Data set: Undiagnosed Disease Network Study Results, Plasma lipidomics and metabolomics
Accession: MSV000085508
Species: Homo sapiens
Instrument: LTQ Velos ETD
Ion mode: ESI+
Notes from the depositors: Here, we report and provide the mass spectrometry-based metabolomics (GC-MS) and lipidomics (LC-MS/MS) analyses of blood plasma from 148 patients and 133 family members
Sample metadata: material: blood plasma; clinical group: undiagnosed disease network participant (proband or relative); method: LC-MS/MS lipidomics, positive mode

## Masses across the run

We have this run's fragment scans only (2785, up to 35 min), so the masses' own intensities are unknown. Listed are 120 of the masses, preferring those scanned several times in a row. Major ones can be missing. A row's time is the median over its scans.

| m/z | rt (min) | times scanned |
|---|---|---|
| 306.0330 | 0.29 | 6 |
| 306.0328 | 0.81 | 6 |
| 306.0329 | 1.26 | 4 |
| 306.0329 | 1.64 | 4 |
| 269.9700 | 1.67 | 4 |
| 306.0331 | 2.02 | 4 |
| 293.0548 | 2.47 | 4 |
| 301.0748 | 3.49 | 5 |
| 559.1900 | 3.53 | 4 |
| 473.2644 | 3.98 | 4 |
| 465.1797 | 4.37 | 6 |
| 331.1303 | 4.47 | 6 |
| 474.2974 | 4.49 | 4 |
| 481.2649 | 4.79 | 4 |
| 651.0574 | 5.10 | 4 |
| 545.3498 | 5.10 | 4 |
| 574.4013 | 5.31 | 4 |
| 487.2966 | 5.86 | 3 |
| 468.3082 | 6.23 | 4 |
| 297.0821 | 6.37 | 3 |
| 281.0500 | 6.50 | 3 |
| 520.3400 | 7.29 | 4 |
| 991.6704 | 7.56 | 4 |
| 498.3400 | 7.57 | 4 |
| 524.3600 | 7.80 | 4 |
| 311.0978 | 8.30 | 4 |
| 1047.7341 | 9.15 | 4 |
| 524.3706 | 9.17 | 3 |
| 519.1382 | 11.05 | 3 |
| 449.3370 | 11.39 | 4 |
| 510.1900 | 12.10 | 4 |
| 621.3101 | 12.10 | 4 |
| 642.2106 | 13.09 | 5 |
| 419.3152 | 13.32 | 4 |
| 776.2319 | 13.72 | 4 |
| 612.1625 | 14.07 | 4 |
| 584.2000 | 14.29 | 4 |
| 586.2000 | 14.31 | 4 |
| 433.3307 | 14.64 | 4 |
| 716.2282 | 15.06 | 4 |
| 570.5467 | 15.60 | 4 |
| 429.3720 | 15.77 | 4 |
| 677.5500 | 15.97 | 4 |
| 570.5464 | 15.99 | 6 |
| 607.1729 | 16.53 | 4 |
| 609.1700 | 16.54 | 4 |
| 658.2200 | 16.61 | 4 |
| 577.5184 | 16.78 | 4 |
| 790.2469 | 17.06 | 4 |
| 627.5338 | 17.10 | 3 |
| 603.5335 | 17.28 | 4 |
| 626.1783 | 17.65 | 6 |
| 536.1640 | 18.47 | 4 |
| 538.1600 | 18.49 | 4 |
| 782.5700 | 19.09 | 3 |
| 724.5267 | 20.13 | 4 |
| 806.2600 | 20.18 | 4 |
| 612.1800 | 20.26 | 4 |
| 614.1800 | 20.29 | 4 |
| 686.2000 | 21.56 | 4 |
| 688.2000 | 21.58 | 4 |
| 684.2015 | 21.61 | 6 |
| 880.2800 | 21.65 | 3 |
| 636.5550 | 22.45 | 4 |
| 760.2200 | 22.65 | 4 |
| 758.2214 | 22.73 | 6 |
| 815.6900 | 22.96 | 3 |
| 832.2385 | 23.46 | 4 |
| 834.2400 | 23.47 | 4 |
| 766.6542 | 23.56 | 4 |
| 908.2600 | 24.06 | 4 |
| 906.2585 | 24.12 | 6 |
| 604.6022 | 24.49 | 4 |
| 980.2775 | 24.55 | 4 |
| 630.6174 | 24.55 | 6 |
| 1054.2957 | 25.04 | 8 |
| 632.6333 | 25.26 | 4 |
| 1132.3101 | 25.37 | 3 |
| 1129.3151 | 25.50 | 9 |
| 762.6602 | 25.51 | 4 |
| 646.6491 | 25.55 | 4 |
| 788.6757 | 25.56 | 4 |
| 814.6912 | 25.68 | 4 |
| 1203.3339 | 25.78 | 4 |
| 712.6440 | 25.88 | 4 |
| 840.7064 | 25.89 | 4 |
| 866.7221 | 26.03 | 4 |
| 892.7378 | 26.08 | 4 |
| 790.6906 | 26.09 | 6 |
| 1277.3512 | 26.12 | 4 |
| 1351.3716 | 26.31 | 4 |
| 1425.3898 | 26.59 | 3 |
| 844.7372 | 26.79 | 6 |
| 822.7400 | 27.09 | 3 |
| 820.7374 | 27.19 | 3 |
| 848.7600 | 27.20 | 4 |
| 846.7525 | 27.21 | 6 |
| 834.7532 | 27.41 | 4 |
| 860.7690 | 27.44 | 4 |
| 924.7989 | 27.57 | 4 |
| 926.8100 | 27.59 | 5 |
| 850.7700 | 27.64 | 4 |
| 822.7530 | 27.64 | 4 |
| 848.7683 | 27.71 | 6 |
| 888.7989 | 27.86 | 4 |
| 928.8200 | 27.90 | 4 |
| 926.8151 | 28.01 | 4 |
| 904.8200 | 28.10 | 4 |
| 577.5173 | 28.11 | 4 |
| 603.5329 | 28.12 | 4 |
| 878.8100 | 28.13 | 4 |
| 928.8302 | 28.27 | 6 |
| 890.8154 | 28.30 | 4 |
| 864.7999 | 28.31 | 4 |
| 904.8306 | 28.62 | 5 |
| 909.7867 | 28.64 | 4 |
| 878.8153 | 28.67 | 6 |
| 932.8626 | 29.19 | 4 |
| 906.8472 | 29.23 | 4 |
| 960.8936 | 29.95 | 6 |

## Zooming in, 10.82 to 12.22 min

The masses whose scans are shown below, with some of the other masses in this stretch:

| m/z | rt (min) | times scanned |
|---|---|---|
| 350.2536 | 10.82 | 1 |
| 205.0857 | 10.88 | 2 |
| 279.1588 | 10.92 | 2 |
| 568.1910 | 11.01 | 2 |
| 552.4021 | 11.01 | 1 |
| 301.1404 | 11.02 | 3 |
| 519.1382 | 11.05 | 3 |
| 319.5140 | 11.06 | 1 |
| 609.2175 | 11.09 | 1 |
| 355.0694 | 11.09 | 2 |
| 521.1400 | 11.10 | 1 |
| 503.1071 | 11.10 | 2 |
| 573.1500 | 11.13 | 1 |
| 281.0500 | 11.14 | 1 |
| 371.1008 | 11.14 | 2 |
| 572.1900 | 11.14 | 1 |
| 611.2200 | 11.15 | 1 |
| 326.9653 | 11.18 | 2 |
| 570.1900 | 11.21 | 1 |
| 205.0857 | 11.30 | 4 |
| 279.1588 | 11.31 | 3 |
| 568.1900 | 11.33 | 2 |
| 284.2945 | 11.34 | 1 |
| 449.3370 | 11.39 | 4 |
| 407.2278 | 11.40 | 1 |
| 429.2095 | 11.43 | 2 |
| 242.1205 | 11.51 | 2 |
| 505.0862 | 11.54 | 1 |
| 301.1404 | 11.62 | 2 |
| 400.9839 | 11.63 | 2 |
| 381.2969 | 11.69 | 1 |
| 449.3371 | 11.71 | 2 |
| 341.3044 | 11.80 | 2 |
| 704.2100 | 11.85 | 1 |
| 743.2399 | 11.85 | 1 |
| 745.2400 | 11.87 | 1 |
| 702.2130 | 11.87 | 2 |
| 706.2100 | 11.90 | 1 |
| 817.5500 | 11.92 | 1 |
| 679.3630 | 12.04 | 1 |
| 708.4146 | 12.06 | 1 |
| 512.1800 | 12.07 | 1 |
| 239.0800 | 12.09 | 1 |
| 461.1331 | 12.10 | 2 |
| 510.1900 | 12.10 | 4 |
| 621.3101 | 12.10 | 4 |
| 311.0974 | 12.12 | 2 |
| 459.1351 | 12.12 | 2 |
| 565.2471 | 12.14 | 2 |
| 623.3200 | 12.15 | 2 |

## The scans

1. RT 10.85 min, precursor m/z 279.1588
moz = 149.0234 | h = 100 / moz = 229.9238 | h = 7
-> C16H23O4+; most likely C16H22O4 as [M+H]+. No structure assigned. Estimated probability 0.92. Class: Benzene and substituted derivatives.
Peaks:
  149.0234 = C8H5O3+

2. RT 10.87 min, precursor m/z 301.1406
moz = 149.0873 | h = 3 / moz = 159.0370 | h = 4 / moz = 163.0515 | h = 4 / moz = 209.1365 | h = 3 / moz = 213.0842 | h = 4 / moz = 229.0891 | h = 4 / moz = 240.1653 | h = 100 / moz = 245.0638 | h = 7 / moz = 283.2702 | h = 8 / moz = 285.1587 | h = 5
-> Tentative composition C16H22NaO4+. This scan alone may not settle the call. Much of the strong signal is not assigned to this ion.

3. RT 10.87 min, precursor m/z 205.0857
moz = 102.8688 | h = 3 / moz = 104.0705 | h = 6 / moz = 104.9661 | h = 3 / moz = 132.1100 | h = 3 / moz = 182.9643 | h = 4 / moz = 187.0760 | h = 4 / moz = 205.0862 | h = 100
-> Tentative composition C12H13O3+.

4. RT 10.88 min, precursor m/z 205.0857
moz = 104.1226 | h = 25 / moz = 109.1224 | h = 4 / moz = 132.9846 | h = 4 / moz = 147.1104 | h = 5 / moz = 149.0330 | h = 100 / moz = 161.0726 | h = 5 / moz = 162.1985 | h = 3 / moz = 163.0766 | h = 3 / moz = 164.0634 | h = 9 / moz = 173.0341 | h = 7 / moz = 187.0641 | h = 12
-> Tentative composition C12H13O3+. This scan alone may not settle the call. Much of the strong signal is not assigned to this ion.

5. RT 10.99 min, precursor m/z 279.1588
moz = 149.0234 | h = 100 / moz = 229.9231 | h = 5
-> C16H23O4+; most likely C16H22O4 as [M+H]+. No structure assigned. Estimated probability 0.92. Class: Benzene and substituted derivatives.
Peaks:
  149.0234 = C8H5O3+

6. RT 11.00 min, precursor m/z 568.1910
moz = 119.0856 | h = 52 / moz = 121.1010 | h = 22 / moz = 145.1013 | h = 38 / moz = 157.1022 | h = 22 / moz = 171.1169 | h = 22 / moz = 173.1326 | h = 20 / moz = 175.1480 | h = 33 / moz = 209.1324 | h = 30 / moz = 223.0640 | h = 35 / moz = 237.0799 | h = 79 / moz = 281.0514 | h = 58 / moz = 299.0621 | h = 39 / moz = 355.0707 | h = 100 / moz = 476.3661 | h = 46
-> Low-mass fragments fit 173.1326 C13H17+, 171.1169 C13H15+, 145.1013 C11H13+, 121.1010 C9H13+, 119.0856 C9H11+. Formula: undetermined. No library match.

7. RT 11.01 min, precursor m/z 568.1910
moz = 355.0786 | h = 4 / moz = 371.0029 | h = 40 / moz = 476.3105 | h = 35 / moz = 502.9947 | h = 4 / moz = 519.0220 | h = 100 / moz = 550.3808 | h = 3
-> Likely siloxane background ion. This scan alone may not settle the call. Estimated probability 0.93.

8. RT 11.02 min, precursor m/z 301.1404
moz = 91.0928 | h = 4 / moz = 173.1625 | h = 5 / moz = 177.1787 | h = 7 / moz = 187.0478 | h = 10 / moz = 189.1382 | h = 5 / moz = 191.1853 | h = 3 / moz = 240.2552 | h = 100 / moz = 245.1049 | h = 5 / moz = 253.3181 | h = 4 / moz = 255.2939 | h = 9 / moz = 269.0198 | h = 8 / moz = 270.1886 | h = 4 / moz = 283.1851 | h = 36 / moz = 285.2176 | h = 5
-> Tentative composition C16H22NaO4+. This scan alone may not settle the call. Much of the strong signal is not assigned to this ion.

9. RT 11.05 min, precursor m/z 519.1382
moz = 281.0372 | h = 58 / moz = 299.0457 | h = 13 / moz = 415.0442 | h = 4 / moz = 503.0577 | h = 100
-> Likely siloxane background ion. This scan alone may not settle the call. Estimated probability 0.93.

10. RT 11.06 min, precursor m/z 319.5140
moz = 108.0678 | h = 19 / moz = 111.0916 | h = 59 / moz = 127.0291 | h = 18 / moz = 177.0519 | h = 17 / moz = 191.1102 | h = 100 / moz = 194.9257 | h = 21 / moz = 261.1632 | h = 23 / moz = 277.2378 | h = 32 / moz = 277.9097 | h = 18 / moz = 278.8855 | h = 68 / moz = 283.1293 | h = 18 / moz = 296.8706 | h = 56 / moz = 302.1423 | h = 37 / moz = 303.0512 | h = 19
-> Low-mass fragments fit 111.0916 C6H11N2+. Formula: undetermined. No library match.

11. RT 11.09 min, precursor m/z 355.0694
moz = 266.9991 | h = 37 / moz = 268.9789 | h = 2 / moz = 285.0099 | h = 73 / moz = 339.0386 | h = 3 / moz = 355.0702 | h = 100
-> Likely siloxane background ion. Estimated probability 0.95.

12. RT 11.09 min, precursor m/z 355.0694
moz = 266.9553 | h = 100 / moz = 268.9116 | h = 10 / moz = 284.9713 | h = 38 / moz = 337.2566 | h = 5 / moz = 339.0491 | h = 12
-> Likely inorganic or metal-containing ion. Estimated probability 0.65.

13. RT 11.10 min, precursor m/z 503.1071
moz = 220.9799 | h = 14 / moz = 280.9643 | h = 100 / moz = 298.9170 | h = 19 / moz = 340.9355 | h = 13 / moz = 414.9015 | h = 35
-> Likely inorganic or metal-containing ion. Estimated probability 0.65.

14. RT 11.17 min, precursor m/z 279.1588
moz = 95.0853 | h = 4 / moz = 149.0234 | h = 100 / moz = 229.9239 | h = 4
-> C16H23O4+; most likely C16H22O4 as [M+H]+. No structure assigned. Estimated probability 0.92. Class: Benzene and substituted derivatives.
Peaks:
  149.0234 = C8H5O3+

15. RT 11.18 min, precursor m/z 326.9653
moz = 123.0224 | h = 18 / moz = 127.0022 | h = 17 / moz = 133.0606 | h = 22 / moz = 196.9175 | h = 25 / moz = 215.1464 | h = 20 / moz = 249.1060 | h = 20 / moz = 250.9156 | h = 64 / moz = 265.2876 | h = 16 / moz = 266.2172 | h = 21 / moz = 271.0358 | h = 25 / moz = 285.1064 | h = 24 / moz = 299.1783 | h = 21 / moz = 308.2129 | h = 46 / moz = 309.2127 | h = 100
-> Low-mass fragments fit 127.0022 C5H3O4+. Formula: undetermined. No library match.

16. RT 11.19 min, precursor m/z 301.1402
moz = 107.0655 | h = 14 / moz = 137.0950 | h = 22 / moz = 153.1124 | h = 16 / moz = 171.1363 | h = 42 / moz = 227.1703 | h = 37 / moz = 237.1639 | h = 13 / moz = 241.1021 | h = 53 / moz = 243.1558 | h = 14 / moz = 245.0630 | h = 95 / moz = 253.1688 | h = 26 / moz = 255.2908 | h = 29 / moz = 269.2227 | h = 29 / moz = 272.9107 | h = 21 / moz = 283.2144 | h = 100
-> Ion formula C16H22NaO4+; adduct and structure open. This ion alone may not settle the call. Much of the strong signal is not assigned to this ion.

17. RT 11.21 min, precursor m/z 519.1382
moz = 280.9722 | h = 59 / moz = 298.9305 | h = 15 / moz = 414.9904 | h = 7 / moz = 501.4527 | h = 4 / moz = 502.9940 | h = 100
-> Likely siloxane background ion. This scan alone may not settle the call. Estimated probability 0.93.

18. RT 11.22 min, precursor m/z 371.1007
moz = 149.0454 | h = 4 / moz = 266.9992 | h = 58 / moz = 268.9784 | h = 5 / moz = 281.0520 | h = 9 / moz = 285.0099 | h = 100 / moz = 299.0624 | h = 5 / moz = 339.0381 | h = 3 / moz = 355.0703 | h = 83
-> Likely siloxane background ion. This scan alone may not settle the call. Estimated probability 0.93.

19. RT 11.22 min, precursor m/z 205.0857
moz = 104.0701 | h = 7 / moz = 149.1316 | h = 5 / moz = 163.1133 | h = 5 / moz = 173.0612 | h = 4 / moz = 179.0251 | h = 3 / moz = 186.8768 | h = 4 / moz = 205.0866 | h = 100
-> Tentative composition C12H13O3+. This scan alone may not settle the call.

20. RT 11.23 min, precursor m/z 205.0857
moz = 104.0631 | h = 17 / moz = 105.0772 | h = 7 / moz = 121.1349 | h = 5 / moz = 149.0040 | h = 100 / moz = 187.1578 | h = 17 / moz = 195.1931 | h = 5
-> Tentative composition C12H13O3+. This scan alone may not settle the call. Much of the strong signal is not assigned to this ion.

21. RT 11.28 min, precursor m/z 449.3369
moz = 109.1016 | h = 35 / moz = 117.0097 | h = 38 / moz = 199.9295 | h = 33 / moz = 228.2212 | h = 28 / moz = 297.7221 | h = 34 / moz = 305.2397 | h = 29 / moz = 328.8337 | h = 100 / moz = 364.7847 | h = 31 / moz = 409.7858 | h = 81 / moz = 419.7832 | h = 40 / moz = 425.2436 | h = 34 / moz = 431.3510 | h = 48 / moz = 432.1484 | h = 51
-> Tentative composition C26H45N2O4+. This scan alone may not settle the call.

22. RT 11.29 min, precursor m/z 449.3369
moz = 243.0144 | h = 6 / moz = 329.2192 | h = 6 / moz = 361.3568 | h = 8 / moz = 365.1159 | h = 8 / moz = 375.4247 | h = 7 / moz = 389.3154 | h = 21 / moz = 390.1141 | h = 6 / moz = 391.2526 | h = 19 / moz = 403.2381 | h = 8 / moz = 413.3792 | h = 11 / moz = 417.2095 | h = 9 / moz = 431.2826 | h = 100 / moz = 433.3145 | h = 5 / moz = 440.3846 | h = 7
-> Tentative composition C26H45N2O4+. This scan alone may not settle the call. Much of the strong signal is not assigned to this ion.

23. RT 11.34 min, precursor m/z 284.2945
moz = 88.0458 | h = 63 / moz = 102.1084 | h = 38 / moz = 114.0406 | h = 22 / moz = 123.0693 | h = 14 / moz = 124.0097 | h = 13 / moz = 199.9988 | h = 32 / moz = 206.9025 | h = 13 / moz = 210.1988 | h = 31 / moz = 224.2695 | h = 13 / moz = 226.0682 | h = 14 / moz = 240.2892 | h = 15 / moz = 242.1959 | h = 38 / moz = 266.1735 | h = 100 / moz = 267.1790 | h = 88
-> Tentative composition C18H38NO+. Much of the strong signal is not assigned to this ion.

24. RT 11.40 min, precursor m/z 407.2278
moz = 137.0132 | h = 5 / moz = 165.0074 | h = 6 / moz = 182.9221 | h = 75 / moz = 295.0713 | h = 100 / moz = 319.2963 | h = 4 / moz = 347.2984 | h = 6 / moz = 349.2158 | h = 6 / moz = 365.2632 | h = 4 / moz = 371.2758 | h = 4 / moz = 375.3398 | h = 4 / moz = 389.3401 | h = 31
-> Ion formula C20H39O4S2+; adduct and structure open. This scan alone may not settle the call. Much of the strong signal is not assigned to this ion.

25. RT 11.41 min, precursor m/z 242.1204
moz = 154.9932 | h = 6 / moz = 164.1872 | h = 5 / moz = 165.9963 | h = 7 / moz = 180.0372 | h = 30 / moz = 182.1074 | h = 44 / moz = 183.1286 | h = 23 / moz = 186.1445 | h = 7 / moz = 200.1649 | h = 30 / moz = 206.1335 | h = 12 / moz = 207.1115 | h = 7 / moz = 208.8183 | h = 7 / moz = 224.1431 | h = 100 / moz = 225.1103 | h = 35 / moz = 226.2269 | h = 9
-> Tentative composition C12H20NO2S+. This scan alone may not settle the call. Much of the strong signal is not assigned to this ion.

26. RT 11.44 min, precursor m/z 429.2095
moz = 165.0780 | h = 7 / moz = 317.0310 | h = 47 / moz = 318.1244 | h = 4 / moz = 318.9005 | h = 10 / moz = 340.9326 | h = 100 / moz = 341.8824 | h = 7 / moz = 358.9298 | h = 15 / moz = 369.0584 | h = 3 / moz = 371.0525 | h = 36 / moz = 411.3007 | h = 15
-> Ion formula C20H38NaO4S2+; adduct and structure open. This ion alone may not settle the call. Much of the strong signal is not assigned to this ion.

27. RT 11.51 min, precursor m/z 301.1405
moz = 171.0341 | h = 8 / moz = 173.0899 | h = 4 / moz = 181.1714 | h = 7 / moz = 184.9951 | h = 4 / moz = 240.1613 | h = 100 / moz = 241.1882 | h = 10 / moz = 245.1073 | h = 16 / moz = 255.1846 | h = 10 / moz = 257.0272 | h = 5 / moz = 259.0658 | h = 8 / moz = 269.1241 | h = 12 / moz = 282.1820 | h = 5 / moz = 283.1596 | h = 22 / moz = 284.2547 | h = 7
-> Ion formula C16H22NaO4+; adduct and structure open. This ion alone may not settle the call. Much of the strong signal is not assigned to this ion.

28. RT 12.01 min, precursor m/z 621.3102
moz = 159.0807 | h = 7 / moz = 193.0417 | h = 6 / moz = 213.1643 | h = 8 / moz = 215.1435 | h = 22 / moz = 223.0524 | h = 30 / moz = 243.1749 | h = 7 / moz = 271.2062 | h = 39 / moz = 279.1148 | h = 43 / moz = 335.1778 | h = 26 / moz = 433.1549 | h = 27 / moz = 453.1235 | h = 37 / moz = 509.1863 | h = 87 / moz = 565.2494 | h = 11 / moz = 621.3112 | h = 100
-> C33H51O7P2+; most likely C33H50O7P2 as [M+H]+. No structure assigned. Estimated probability 0.96. Class: Benzene and substituted derivatives.
Peaks:
  159.0807 = C11H11O+
  213.1643 = C16H21+
  215.1435 = C15H19O+
  223.0524 = C11H12O3P+
  243.1749 = C17H23O+
  271.2062 = C19H27O+
  279.1148 = C15H20O3P+
  335.1778 = C19H28O3P+
  433.1549 = C19H31O7P2+
  453.1235 = C21H27O7P2+
  509.1863 = C25H35O7P2+
  565.2494 = C29H43O7P2+ loss of C4H8
  621.3112 = C33H51O7P2+ (precursor)

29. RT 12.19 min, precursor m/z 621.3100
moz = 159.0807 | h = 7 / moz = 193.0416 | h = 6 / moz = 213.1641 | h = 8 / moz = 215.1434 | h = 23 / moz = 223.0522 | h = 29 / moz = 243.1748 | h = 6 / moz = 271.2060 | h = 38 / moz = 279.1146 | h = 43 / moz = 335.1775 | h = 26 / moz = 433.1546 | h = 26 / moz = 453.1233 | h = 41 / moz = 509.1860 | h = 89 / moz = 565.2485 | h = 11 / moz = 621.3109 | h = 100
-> C33H51O7P2+; most likely C33H50O7P2 as [M+H]+. No structure assigned. Estimated probability 0.96. Class: Benzene and substituted derivatives.
Peaks:
  159.0807 = C11H11O+
  213.1641 = C16H21+
  215.1434 = C15H19O+
  223.0522 = C11H12O3P+
  243.1748 = C17H23O+
  271.2060 = C19H27O+
  279.1146 = C15H20O3P+
  335.1775 = C19H28O3P+
  433.1546 = C19H31O7P2+
  453.1233 = C21H27O7P2+
  509.1860 = C25H35O7P2+
  565.2485 = C29H43O7P2+ loss of C4H8
  621.3109 = C33H51O7P2+ (precursor)

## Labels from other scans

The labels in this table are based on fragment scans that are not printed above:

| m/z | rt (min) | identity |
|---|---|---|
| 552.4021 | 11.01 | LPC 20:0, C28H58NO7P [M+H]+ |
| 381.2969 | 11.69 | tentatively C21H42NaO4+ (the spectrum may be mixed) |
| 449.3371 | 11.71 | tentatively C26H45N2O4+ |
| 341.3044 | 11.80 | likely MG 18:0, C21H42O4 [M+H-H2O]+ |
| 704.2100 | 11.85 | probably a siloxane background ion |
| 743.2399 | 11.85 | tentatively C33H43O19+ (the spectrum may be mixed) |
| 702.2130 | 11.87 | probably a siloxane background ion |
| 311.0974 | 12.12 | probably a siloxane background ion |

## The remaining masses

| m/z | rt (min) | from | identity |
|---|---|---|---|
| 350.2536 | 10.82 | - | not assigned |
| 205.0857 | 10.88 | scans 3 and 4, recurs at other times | tentatively C12H13O3+ (perhaps background, or a peak's tail) |
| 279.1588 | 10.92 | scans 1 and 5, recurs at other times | probably C16H22O4 [M+H]+ (perhaps background, or a peak's tail) |
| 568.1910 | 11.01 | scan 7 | probably a siloxane background ion |
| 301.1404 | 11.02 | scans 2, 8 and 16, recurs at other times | tentatively C16H22NaO4+ (the spectrum may be mixed) (perhaps background, or a peak's tail) |
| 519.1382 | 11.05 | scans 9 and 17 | probably a siloxane background ion |
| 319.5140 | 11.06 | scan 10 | not assigned |
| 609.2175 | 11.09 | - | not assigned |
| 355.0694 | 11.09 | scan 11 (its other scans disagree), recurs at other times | probably a siloxane background ion (perhaps background, or a peak's tail) |
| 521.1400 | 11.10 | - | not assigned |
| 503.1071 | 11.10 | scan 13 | probably an inorganic or metal-containing ion |
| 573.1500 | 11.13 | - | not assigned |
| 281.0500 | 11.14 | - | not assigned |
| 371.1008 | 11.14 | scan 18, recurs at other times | probably a siloxane background ion (perhaps background, or a peak's tail) |
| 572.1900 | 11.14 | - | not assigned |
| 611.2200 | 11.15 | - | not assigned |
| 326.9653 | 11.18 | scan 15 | not assigned |
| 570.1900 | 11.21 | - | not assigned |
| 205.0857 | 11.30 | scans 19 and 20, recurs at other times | tentatively C12H13O3+ (perhaps background, or a peak's tail) |
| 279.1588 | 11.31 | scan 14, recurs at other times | probably C16H22O4 [M+H]+ (perhaps background, or a peak's tail) |
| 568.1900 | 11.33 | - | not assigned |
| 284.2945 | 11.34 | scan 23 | tentatively C18H38NO+ (the spectrum may be mixed) |
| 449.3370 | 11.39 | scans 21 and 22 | tentatively C26H45N2O4+ |
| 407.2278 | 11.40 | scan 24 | probably C20H39O4S2+ (the spectrum may be mixed) |
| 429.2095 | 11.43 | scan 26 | probably C20H38NaO4S2+ (the spectrum may be mixed) |
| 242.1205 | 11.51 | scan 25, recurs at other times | tentatively C12H20NO2S+ (the spectrum may be mixed) (perhaps background, or a peak's tail) |
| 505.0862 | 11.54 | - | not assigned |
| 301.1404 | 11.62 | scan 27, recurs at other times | probably C16H22NaO4+ (the spectrum may be mixed) (perhaps background, or a peak's tail) |
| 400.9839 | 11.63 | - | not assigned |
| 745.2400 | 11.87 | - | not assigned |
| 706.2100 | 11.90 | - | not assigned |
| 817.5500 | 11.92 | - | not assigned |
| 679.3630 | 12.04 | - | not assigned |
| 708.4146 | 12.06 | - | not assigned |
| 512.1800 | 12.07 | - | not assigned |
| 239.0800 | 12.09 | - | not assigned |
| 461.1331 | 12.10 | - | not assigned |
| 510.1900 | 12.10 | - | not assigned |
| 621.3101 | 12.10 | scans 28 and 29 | probably C33H50O7P2 [M+H]+ |
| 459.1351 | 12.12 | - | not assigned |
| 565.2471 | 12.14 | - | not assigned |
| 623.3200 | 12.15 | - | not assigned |